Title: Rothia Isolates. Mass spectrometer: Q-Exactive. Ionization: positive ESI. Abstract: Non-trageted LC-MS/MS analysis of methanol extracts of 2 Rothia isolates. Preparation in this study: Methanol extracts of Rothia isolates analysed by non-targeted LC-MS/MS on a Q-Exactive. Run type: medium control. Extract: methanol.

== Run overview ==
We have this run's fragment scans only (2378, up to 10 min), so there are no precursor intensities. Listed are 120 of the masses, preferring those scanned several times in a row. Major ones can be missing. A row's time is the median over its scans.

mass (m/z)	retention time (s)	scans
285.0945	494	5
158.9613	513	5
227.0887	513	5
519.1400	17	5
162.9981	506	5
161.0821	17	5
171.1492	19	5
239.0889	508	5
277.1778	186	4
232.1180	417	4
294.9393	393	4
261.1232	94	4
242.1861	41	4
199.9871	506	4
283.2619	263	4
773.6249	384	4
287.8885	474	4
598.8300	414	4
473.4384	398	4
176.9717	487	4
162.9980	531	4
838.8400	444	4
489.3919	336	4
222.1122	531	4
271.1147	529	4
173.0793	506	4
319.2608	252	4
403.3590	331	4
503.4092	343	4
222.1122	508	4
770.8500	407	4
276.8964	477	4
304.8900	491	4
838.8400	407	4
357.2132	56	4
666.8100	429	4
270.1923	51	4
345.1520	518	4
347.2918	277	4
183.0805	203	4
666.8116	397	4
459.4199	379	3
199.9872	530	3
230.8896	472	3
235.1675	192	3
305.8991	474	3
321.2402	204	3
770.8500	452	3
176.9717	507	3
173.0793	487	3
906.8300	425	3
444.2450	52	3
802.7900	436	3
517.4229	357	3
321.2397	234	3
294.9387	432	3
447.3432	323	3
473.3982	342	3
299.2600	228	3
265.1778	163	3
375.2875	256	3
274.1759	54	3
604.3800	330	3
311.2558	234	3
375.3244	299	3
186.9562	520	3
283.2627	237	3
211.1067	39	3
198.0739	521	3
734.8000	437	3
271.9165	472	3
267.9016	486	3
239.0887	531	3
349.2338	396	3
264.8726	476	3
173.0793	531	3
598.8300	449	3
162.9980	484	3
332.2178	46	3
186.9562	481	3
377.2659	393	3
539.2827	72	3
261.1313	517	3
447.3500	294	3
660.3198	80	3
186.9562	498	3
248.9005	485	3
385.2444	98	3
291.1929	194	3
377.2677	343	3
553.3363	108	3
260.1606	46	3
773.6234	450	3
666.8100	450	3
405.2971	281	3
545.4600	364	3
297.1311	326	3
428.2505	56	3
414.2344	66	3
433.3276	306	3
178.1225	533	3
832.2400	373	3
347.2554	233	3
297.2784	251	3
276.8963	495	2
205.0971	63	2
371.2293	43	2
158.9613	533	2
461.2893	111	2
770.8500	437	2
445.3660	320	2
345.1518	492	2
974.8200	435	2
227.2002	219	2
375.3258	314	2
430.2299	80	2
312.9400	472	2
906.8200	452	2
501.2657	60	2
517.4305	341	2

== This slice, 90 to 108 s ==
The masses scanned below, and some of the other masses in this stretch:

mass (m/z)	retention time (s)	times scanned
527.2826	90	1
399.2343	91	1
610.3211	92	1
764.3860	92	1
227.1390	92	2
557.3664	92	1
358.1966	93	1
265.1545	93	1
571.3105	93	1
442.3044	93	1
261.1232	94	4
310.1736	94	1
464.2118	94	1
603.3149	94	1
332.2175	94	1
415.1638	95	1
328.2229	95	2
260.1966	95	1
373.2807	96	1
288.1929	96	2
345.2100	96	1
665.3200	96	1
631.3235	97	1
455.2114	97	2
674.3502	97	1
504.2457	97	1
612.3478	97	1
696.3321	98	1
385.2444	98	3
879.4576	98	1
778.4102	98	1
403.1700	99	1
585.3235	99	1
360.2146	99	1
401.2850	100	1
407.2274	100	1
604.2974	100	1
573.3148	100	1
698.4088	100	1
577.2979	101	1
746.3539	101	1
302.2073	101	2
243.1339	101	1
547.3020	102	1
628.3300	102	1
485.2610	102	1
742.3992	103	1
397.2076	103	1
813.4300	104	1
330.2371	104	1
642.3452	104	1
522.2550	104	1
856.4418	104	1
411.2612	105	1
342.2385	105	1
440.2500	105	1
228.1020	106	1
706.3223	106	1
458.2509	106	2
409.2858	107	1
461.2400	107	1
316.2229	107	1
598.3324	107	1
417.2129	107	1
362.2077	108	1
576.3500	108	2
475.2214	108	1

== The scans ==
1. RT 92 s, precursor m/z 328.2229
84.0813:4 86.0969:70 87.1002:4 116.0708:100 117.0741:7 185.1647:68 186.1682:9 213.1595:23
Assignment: Assigned product ions: 116.0708 C5H10NO2+, 86.0969 C5H12N+. C16H30N3O4+; most likely C16H29N3O4 as [M+H]+. No structure assigned. Estimated probability 0.97. Likely class: Carboxylic acids and derivatives.
Structure candidates for C16H29N3O4 [M+H]+, most likely first:
Ile-Val-Pro, CCC(C)C(N)C(=O)NC(C(=O)N1CCCC1C(=O)O)C(C)C (10%)
Val-Ile-Pro, CCC(C)C(NC(=O)C(N)C(C)C)C(=O)N1CCCC1C(=O)O (8%)
Leu-Val-Pro, CC(C)CC(N)C(=O)NC(C(=O)N1CCCC1C(=O)O)C(C)C (6%)
Val-Leu-Pro, CC(C)CC(NC(=O)C(N)C(C)C)C(=O)N1CCCC1C(=O)O (4%)
other (72%)

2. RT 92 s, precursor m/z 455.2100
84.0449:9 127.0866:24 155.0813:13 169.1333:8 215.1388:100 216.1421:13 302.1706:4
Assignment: Fragments with one fitting formula: 169.1333 C9H17N2O+, 155.0813 C7H11N2O2+, 127.0866 C6H11N2O+, 84.0449 C4H6NO+. Tentative formulas, best first: C15H31N6O10+ 0.11. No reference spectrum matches.

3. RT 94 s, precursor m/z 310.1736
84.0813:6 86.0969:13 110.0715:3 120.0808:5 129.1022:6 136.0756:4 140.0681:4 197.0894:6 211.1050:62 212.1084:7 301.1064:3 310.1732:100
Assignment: Peaks explained: 211.1050 C8H16N2NaO3+, 86.0969 C5H12N+, 84.0813 C5H10N+. C13H25N3NaO4+; most likely C13H25N3O4 as [M+Na]+. No structure assigned. Estimated probability 0.93.
Structure candidates for C13H25N3O4 [M+Na]+, most likely first:
Ile-Gly-Val, CCC(C)C(N)C(=O)NCC(=O)NC(C(=O)O)C(C)C (14%)
other (86%)

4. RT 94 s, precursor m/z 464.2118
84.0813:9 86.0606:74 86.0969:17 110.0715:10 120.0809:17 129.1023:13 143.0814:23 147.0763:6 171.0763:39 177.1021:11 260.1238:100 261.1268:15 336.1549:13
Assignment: Peaks explained: 260.1238 C10H18N3O5+, 171.0763 C7H11N2O3+, 143.0814 C6H11N2O2+, 120.0809 C8H10N+, 86.0969 C5H12N+, 86.0606 C4H8NO+. C21H30N5O7+; most likely C21H29N5O7 as [M+H]+. No structure assigned. Estimated probability 0.95. Likely class: Carboxylic acids and derivatives.
Structure candidates for C21H29N5O7 [M+H]+, most likely first:
CC(NC(=O)CNC(=O)C1CC(O)CN1C(=O)C(Cc1ccccc1)NC(=O)CN)C(=O)O (in silico) (22%)
other (78%)

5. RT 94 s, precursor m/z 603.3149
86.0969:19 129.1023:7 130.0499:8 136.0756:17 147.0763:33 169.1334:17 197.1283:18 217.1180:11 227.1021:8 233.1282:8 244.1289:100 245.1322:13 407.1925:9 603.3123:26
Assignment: Fragments: 244.1289 C10H18N3O4+, 197.1283 C10H17N2O2+, 147.0763 C5H11N2O3+, 86.0969 C5H12N+. Likely CC(C)C(N)C(=O)N1CCCC1C(=O)NC(Cc1ccc(O)cc1)C(=O)N1CCCC1C(=O)NC(CCC(N)=O)C(=O)O or a close isomer (C29H42N6O8, [M+H]+). Estimated probability 0.76. Likely class: Polypeptides.

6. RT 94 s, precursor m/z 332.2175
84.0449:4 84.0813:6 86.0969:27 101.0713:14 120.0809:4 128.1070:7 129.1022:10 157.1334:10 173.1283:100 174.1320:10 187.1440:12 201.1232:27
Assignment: Assigned product ions: 201.1232 C9H17N2O3+, 187.1440 C9H19N2O2+, 173.1283 C8H17N2O2+, 129.1022 C6H13N2O+, 101.0713 C4H9N2O+, 86.0969 C5H12N+. C15H30N3O5+; most likely C15H29N3O5 as [M+H]+. No structure assigned. Estimated probability 0.97.
Structure candidates for C15H29N3O5 [M+H]+, most likely first:
Thr-Val-Ile, CCC(C)C(NC(=O)C(NC(=O)C(N)C(C)O)C(C)C)C(=O)O (13%)
Thr-Val-Leu, CC(C)CC(NC(=O)C(NC(=O)C(N)C(C)O)C(C)C)C(=O)O (11%)
other (76%)

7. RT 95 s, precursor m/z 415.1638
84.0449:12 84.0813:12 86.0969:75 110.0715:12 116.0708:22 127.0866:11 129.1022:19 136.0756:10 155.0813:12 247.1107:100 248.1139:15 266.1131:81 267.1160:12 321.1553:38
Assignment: Fragments: 321.1553 C15H21N4O4+, 266.1131 C12H16N3O4+, 247.1107 C10H19N2O3S+, 86.0969 C5H12N+. Best ion formula, uncertain: C17H27N4O6S+. Estimated probability 0.79.
Structure candidates, most likely first:
CSCCC(NC(=O)C1CCCN1C(=O)CNC(=O)C1CCC(=O)N1)C(=O)O as [M+H]+ (in silico) (5%)
CSCCC(NC(=O)C1CCCN1C(=O)CNC(=O)C(N)CCC(=O)O)C(=O)O as [M+H-H2O]+ (in silico) (5%)
other (90%)

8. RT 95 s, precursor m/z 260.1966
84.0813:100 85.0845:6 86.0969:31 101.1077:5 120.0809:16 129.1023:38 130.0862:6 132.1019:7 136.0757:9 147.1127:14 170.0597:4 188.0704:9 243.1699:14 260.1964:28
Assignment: Fragments: 243.1699 C12H23N2O3+, 147.1127 C6H15N2O2+, 129.1023 C6H13N2O+, 120.0809 C8H10N+, 86.0969 C5H12N+, 84.0813 C5H10N+. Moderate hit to H-Lys-Leu-OH, CC(C)CC(NC(=O)C(N)CCCCN)C(=O)O; C12H25N3O3 as [M+H]+. The formula is firmer than the structure. Alternative with the same formula: Lysyl-Isoleucine (CCC(C)C(NC(=O)C(N)CCCCN)C(=O)O). Class: Carboxylic acids and derivatives.

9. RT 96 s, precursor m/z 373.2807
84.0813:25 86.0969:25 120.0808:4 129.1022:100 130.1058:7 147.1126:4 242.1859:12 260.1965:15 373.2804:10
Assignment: [M+H]+ of C18H36N4O4; a weak lead is Lys-Ile-Leu, CCC(C)C(NC(=O)C(N)CCCCN)C(=O)NC(CC(C)C)C(=O)O or something close to it. Estimated probability 0.52. Likely class: Polypeptides.

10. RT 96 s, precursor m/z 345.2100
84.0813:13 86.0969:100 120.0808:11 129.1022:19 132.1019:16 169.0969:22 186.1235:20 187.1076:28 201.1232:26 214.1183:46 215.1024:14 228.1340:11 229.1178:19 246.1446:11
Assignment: Fragments with one fitting formula: 132.1019 C6H14NO2+, 129.1022 C6H13N2O+, 120.0808 C8H10N+, 86.0969 C5H12N+, 84.0813 C5H10N+. Often a marker: 86.0969 (leucine or isoleucine immonium); isomers are possible. No confident formula. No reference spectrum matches.

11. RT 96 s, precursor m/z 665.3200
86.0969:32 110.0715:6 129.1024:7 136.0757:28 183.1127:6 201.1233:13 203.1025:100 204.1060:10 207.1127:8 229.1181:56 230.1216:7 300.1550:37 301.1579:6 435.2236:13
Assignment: Fragments with one fitting formula: 136.0757 C8H10NO+, 129.1024 C6H13N2O+, 110.0715 C5H8N3+, 86.0969 C5H12N+. Often a marker: 136.0757 (tyrosine immonium), 86.0969 (leucine or isoleucine immonium); isomers are possible. No confident formula. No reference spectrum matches.

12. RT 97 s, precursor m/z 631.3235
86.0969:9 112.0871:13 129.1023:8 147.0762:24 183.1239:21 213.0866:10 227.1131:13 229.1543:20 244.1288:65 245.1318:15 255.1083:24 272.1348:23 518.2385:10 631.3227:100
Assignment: Fragments with one fitting formula: 147.0762 C5H11N2O3+, 129.1023 C6H13N2O+, 112.0871 C5H10N3+, 86.0969 C5H12N+. Tentative formulas, best first: C34H43N6O6+ 0.30. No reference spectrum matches.

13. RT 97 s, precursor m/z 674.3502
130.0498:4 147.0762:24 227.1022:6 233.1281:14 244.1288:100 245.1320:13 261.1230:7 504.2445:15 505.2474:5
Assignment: Assigned product ions: 244.1288 C10H18N3O4+, 147.0762 C5H11N2O3+. [M+H]+ of C32H47N7O9; a weak lead is CC(N)C(=O)NC(C(=O)N1CCCC1C(=O)NC(Cc1ccc(O)cc1)C(=O)N1CCCC1C(=O)NC(CCC(N)=O)C(=O)O)C(C)C or something close to it. Estimated probability 0.51.

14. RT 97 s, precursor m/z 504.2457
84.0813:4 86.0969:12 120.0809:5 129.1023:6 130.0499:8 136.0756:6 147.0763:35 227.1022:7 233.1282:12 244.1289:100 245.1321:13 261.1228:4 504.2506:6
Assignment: Peaks explained: 244.1289 C10H18N3O4+, 233.1282 C13H17N2O2+, 227.1022 C10H15N2O4+, 147.0763 C5H11N2O3+, 130.0499 C5H8NO3+, 86.0969 C5H12N+. The ion is C24H34N5O7+. Estimated probability 1.00. Likely class: Polypeptides.

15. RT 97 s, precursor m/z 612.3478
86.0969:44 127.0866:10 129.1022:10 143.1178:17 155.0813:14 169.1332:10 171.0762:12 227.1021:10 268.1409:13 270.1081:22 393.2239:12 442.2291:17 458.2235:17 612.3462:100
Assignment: Fragments with one fitting formula: 171.0762 C7H11N2O3+, 155.0813 C7H11N2O2+, 143.1178 C7H15N2O+, 127.0866 C6H11N2O+, 86.0969 C5H12N+. Often a marker: 86.0969 (leucine or isoleucine immonium); isomers are possible. No confident formula. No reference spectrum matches.

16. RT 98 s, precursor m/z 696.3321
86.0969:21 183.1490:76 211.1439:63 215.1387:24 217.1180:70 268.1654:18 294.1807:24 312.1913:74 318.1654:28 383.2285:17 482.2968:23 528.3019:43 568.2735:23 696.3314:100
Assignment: Elutes with scan 13, and the two masses fit one molecule, C32H47N7O9, as [M+H]+ there and [M+Na]+ here. So this ion is probably C32H47N7NaO9+.

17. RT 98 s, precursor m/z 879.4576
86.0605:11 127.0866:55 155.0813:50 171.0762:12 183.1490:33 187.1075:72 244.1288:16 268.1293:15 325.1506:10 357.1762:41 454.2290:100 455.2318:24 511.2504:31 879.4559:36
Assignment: Peaks explained: 187.1075 C8H15N2O3+, 155.0813 C7H11N2O2+, 127.0866 C6H11N2O+. Best ion formula, uncertain: C39H63N10O13+. Estimated probability 0.68.

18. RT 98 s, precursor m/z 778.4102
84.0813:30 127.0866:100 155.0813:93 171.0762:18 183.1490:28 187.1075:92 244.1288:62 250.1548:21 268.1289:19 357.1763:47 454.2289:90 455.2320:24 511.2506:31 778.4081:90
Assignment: Assigned ions: 244.1288 C10H18N3O4+, 187.1075 C8H15N2O3+, 155.0813 C7H11N2O2+, 127.0866 C6H11N2O+. C35H56N9O11+; most likely C35H55N9O11 as [M+H]+. No structure assigned. Estimated probability 0.84. Likely class: Polypeptides.
Structure candidates for C35H55N9O11 [M+H]+, most likely first:
CC(C)CC(NC(=O)C1CCCN1C(=O)CN)C(=O)NCC(=O)N1CCCC1C(=O)N1CC(O)CC1C(=O)NCC(=O)N1CCCC1C(=O)NC(C)C(=O)O (in silico) (11%)
other (89%)

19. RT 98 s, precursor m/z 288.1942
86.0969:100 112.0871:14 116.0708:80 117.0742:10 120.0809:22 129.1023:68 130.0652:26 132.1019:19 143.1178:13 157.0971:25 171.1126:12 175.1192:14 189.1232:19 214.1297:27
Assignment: Fragments with one fitting formula: 132.1019 C6H14NO2+, 130.0652 C9H8N+, 120.0809 C8H10N+, 116.0708 C5H10NO2+, 86.0969 C5H12N+. Often a marker: 130.0652 (indole methylene), 120.0809 (phenylalanine immonium), 86.0969 (leucine or isoleucine immonium); isomers are possible. No confident formula. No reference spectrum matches.

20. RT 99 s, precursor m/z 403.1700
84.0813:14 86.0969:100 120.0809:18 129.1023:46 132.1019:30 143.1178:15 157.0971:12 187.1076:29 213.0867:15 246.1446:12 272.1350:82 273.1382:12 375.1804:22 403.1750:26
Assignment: Fragments with one fitting formula: 143.1178 C7H15N2O+, 132.1019 C6H14NO2+, 129.1023 C6H13N2O+, 120.0809 C8H10N+, 86.0969 C5H12N+. Often a marker: 120.0809 (phenylalanine immonium), 86.0969 (leucine or isoleucine immonium); isomers are possible. No confident formula. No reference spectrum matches.

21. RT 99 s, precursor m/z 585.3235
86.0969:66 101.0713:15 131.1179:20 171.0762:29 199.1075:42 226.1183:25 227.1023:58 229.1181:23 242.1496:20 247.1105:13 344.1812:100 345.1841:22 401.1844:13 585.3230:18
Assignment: Assigned product ions: 344.1812 C15H26N3O6+, 227.1023 C10H15N2O4+, 86.0969 C5H12N+. C26H45N6O9+; most likely C26H44N6O9 as [M+H]+. No structure assigned. Estimated probability 0.75.

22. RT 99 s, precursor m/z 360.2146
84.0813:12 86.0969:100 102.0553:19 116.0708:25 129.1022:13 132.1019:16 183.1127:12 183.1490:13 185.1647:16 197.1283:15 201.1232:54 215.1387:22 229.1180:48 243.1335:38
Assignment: Assigned ions: 243.1335 C11H19N2O4+, 229.1180 C10H17N2O4+, 215.1387 C10H19N2O3+, 201.1232 C9H17N2O3+, 116.0708 C5H10NO2+, 86.0969 C5H12N+. C16H30N3O6+; most likely C16H29N3O6 as [M+H]+. No structure assigned. Estimated probability 0.90.

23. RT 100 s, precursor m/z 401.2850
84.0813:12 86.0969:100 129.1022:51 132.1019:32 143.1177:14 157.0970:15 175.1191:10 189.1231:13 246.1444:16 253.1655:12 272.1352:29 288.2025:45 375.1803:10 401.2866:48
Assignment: Fragments with one fitting formula: 157.0970 C7H13N2O2+, 143.1177 C7H15N2O+, 132.1019 C6H14NO2+, 129.1022 C6H13N2O+, 86.0969 C5H12N+. Often a marker: 86.0969 (leucine or isoleucine immonium); isomers are possible. No confident formula. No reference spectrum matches. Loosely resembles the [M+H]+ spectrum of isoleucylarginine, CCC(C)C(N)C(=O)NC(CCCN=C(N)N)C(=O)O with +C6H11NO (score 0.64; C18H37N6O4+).

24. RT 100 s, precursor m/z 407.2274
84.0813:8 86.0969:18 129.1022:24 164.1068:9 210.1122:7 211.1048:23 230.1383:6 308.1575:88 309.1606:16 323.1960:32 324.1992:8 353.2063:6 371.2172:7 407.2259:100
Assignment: Best ion formula, uncertain: C18H32N4NaO5+. Another ion of the same compound would help confirm this. Estimated probability 0.58.

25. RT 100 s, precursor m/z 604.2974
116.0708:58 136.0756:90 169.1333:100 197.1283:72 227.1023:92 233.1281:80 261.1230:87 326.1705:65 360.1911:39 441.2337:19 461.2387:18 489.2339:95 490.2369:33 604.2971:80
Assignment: Assigned ions: 489.2339 C24H33N4O7+, 227.1023 C10H15N2O4+, 169.1333 C9H17N2O+, 136.0756 C8H10NO+. Likely beta-casochemotide-1, CC(C)C(NC(=O)C1CCCN1C(=O)C(N)Cc1ccc(O)cc1)C(=O)NC(CCC(=O)O)C(=O)N1CCCC1C(=O)O or a close isomer (C29H41N5O9, [M+H]+). Estimated probability 0.78. Likely class: Polypeptides.

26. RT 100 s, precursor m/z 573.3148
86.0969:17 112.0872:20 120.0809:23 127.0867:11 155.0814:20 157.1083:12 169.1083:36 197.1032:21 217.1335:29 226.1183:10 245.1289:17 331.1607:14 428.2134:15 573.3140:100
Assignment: Assigned product ions: 217.1335 C13H17N2O+, 197.1032 C8H13N4O2+, 169.1083 C7H13N4O+, 155.0814 C7H11N2O2+, 120.0809 C8H10N+, 112.0872 C5H10N3+. [M+H]+ of C27H40N8O6; a weak lead is NC(N)=NCCCC(N)C(=O)NCC(=O)N1CCCC1C(=O)NC(Cc1ccccc1)C(=O)N1CCCC1C(=O)O or something close to it. Estimated probability 0.50. Likely class: Polypeptides.
Structure candidates for C27H40N8O6 [M+H]+, most likely first:
NC(N)=NCCCC(N)C(=O)NCC(=O)N1CCCC1C(=O)NC(Cc1ccccc1)C(=O)N1CCCC1C(=O)O (10%)
other (90%)

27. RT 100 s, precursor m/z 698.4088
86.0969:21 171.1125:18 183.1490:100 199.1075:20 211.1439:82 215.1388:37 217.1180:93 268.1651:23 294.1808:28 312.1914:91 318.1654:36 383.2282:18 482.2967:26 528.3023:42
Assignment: Assigned ions: 312.1914 C15H26N3O4+, 217.1180 C9H17N2O4+, 183.1490 C10H19N2O+. C32H56N7O10+; most likely C32H55N7O10 as [M+H]+. No structure assigned. Estimated probability 0.98. Likely class: Polypeptides.

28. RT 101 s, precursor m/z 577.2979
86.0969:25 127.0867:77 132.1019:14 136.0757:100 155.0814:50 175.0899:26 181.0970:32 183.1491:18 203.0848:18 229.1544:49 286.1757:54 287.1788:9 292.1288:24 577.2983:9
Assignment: Fragments with one fitting formula: 155.0814 C7H11N2O2+, 136.0757 C8H10NO+, 132.1019 C6H14NO2+, 127.0867 C6H11N2O+, 86.0969 C5H12N+. Often a marker: 136.0757 (tyrosine immonium), 86.0969 (leucine or isoleucine immonium); isomers are possible. Tentative formulas, best first: C27H41N6O8+ 0.37. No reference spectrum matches.

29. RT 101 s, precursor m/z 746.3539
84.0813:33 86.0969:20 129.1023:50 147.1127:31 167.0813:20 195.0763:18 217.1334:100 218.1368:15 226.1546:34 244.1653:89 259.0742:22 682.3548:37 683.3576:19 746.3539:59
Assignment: C35H52N7O9S+; most likely C35H51N7O9S as [M+H]+. No structure assigned. Estimated probability 0.92. Likely class: Polypeptides.
Structure candidates for C35H51N7O9S [M+H]+, most likely first:
CS(=O)CCC(NC(=O)C1CCC(=O)N1)C(=O)N1CCCC1C(=O)NC(Cc1ccccc1)C(=O)N1CCCC1C(=O)NC(CCCCN)C(=O)O (in silico) (21%)
other (79%)

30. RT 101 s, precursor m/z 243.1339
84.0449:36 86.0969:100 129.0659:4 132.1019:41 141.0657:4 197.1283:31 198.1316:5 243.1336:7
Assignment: Assigned product ions: 132.1019 C6H14NO2+, 86.0969 C5H12N+, 84.0449 C4H6NO+. Level 3: related to the [M+H]+ ion of Pyroglutamylvaline, CC(C)C(NC(=O)C1CCC(=O)N1)C(=O)O, with +CH2 (+14.0157 Da). So [M+H]+ of C11H18N2O4. Most simply one more CH2 (methylated form or homolog), position undetermined. The scaffold is a hypothesis.

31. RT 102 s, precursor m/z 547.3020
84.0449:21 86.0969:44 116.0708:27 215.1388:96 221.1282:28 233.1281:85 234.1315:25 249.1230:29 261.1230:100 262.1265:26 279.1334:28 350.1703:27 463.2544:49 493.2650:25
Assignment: Best ion formula, uncertain: C26H47N2O8S+. The call may need more than this one scan. Estimated probability 0.60.

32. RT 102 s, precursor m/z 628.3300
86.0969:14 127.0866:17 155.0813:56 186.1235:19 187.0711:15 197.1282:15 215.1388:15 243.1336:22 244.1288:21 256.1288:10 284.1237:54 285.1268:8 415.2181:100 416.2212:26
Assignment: Fragments: 415.2181 C18H31N4O7+, 155.0813 C7H11N2O2+. C27H46N7O10+; most likely C27H45N7O10 as [M+H]+. No structure assigned. Estimated probability 0.96.
Structure candidates for C27H45N7O10 [M+H]+, most likely first:
CCC(C)C(NC(=O)C(CCC(=O)O)NC(=O)CNC(=O)C1CCCN1C(=O)C(NC(=O)C(N)CC(N)=O)C(C)C)C(=O)O (in silico) (8%)
CC(C)CC(NC(=O)C(CCC(=O)O)NC(=O)CNC(=O)C1CCCN1C(=O)C(NC(=O)C(N)CC(N)=O)C(C)C)C(=O)O (in silico) (3%)
other (89%)

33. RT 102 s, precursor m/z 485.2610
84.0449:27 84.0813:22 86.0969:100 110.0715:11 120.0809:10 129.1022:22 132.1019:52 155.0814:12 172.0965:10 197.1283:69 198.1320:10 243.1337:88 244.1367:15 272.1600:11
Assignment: Elutes with scan 30, and the two masses fit one molecule, C11H18N2O4, as [M+H]+ there and [2M+H]+ here. That would make the ion C22H37N4O8+.

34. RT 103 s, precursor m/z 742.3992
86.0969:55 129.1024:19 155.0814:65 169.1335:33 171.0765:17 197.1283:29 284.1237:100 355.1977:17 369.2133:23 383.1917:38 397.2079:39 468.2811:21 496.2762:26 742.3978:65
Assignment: Fragment formulas: 284.1237 C12H18N3O5+, 155.0814 C7H11N2O2+, 86.0969 C5H12N+. [M+H]+ of C33H55N7O12; a weak lead is CCC(C)C(NC(=O)C(CCC(=O)O)NC(=O)CNC(=O)C1CCCN1C(=O)C(N)C(C)C)C(=O)NC(C(=O)NC(CCC(=O)O)C(=O)O)C(C)C or something close to it. Estimated probability 0.52.

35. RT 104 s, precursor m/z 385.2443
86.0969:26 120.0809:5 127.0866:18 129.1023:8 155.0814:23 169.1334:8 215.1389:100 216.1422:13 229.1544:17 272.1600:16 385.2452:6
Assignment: Assigned product ions: 272.1600 C12H22N3O4+, 229.1544 C11H21N2O3+, 215.1389 C10H19N2O3+, 155.0814 C7H11N2O2+, 127.0866 C6H11N2O+, 86.0969 C5H12N+. C18H33N4O5+; most likely C18H32N4O5 as [M+H]+. No structure assigned. Estimated probability 0.96. Likely class: Polypeptides.
Structure candidates for C18H32N4O5 [M+H]+, most likely first:
CCC(C)C(N)C(=O)NCC(=O)N1CCCC1C(=O)NC(C(=O)O)C(C)C (in silico) (11%)
CC(C)CC(N)C(=O)NCC(=O)N1CCCC1C(=O)NC(C(=O)O)C(C)C (in silico) (11%)
other (78%)

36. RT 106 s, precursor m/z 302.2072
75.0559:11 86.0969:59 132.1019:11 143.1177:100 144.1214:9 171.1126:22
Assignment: Fragment formulas: 171.1126 C8H15N2O2+, 143.1177 C7H15N2O+, 132.1019 C6H14NO2+, 86.0969 C5H12N+, 75.0559 C2H7N2O+. C14H28N3O4+; most likely C14H27N3O4 as [M+H]+. No structure assigned. Estimated probability 0.99.
Structure candidates for C14H27N3O4 [M+H]+, most likely first:
Gly-Ile-Ile, CCC(C)C(NC(=O)C(NC(=O)CN)C(C)CC)C(=O)O (17%)
Gly-Leu-Ile, CCC(C)C(NC(=O)C(CC(C)C)NC(=O)CN)C(=O)O (5%)
Gly-Ile-Leu, CCC(C)C(NC(=O)CN)C(=O)NC(CC(C)C)C(=O)O (4%)
other (74%)

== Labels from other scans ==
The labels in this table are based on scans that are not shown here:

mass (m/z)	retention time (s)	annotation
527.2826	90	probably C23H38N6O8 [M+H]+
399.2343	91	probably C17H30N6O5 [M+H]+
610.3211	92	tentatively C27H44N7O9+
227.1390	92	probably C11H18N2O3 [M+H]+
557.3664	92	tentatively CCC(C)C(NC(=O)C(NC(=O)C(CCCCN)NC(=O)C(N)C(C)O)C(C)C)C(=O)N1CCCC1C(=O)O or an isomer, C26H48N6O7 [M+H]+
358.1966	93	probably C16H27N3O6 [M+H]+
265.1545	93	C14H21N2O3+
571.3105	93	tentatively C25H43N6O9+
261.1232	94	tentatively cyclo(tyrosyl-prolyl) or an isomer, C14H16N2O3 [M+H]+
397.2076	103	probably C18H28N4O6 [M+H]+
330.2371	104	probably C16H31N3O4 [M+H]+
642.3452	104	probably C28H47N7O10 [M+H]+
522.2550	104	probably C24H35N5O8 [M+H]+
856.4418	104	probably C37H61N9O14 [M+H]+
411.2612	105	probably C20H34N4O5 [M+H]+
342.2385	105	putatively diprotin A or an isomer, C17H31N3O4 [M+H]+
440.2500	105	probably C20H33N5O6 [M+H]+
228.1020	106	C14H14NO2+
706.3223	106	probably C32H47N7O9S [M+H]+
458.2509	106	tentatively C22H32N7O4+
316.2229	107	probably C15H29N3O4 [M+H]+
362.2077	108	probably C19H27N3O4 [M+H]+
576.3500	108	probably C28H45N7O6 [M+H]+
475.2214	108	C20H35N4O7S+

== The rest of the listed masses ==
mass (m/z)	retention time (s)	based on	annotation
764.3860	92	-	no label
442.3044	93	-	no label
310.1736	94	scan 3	probably C13H25N3O4 [M+Na]+
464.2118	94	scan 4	probably C21H29N5O7 [M+H]+
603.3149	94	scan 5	likely CC(C)C(N)C(=O)N1CCCC1C(=O)NC(Cc1ccc(O)cc1)C(=O)N1CCCC1C(=O)NC(CCC(N)=O)C(=O)O or an isomer, C29H42N6O8 [M+H]+
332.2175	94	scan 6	probably C15H29N3O5 [M+H]+
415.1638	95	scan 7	tentatively C17H27N4O6S+
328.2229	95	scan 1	probably C16H29N3O4 [M+H]+
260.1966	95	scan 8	tentatively H-Lys-Leu-OH or an isomer, C12H25N3O3 [M+H]+
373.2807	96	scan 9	tentatively Lys-Ile-Leu or an isomer, C18H36N4O4 [M+H]+
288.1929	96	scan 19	no label
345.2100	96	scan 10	no label
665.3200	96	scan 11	no label
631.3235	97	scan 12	no label
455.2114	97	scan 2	no label
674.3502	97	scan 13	tentatively CC(N)C(=O)NC(C(=O)N1CCCC1C(=O)NC(Cc1ccc(O)cc1)C(=O)N1CCCC1C(=O)NC(CCC(N)=O)C(=O)O)C(C)C or an isomer, C32H47N7O9 [M+H]+
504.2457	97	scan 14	C24H34N5O7+
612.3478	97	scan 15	no label
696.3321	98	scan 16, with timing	probably [M+Na]+ of the molecule that gives 674.3502 (C32H47N7O9)
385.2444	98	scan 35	probably C18H32N4O5 [M+H]+
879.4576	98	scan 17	tentatively C39H63N10O13+
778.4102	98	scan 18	probably C35H55N9O11 [M+H]+
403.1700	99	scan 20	no label
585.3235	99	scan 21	probably C26H44N6O9 [M+H]+
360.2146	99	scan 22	probably C16H29N3O6 [M+H]+
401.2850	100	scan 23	no label
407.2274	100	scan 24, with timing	probably [M+Na]+ of the molecule that gives 385.2444 (C18H32N4O5)
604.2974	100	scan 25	likely beta-casochemotide-1 or an isomer, C29H41N5O9 [M+H]+
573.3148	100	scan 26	tentatively NC(N)=NCCCC(N)C(=O)NCC(=O)N1CCCC1C(=O)NC(Cc1ccccc1)C(=O)N1CCCC1C(=O)O or an isomer, C27H40N8O6 [M+H]+
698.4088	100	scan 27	probably C32H55N7O10 [M+H]+
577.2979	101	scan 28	no label
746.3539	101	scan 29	probably C35H51N7O9S [M+H]+
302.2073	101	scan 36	probably C14H27N3O4 [M+H]+
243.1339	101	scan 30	probably C11H18N2O4 [M+H]+
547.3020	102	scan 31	tentatively C26H47N2O8S+
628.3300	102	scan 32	probably C27H45N7O10 [M+H]+
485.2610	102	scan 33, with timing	probably [2M+H]+ of the molecule that gives 243.1339 (C11H18N2O4)
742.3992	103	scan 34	tentatively CCC(C)C(NC(=O)C(CCC(=O)O)NC(=O)CNC(=O)C1CCCN1C(=O)C(N)C(C)C)C(=O)NC(C(=O)NC(CCC(=O)O)C(=O)O)C(C)C or an isomer, C33H55N7O12 [M+H]+
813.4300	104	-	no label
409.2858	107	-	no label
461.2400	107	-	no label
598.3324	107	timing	probably [M+Na]+ of the molecule that gives 576.3500 (C28H45N7O6)
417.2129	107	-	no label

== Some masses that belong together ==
- At 97 s, 2 masses probably come from one molecule, tentatively CC(N)C(=O)NC(C(=O)N1CCCC1C(=O)NC(Cc1ccc(O)cc1)C(=O)N1CCCC1C(=O)NC(CCC(N)=O)C(=O)O)C(C)C or an isomer (C32H47N7O9): 674.3502 [M+H]+ and 696.3321 [M+Na]+.
- At 98 s, 2 masses probably come from one molecule, C18H32N4O5: 385.2444 [M+H]+ and 407.2274 [M+Na]+.
- At 101 s, 2 masses probably come from one molecule, C11H18N2O4: 243.1339 [M+H]+ and 485.2610 [2M+H]+.
- At 108 s, 2 masses probably come from one molecule, C28H45N7O6: 576.3500 [M+H]+ and 598.3324 [M+Na]+.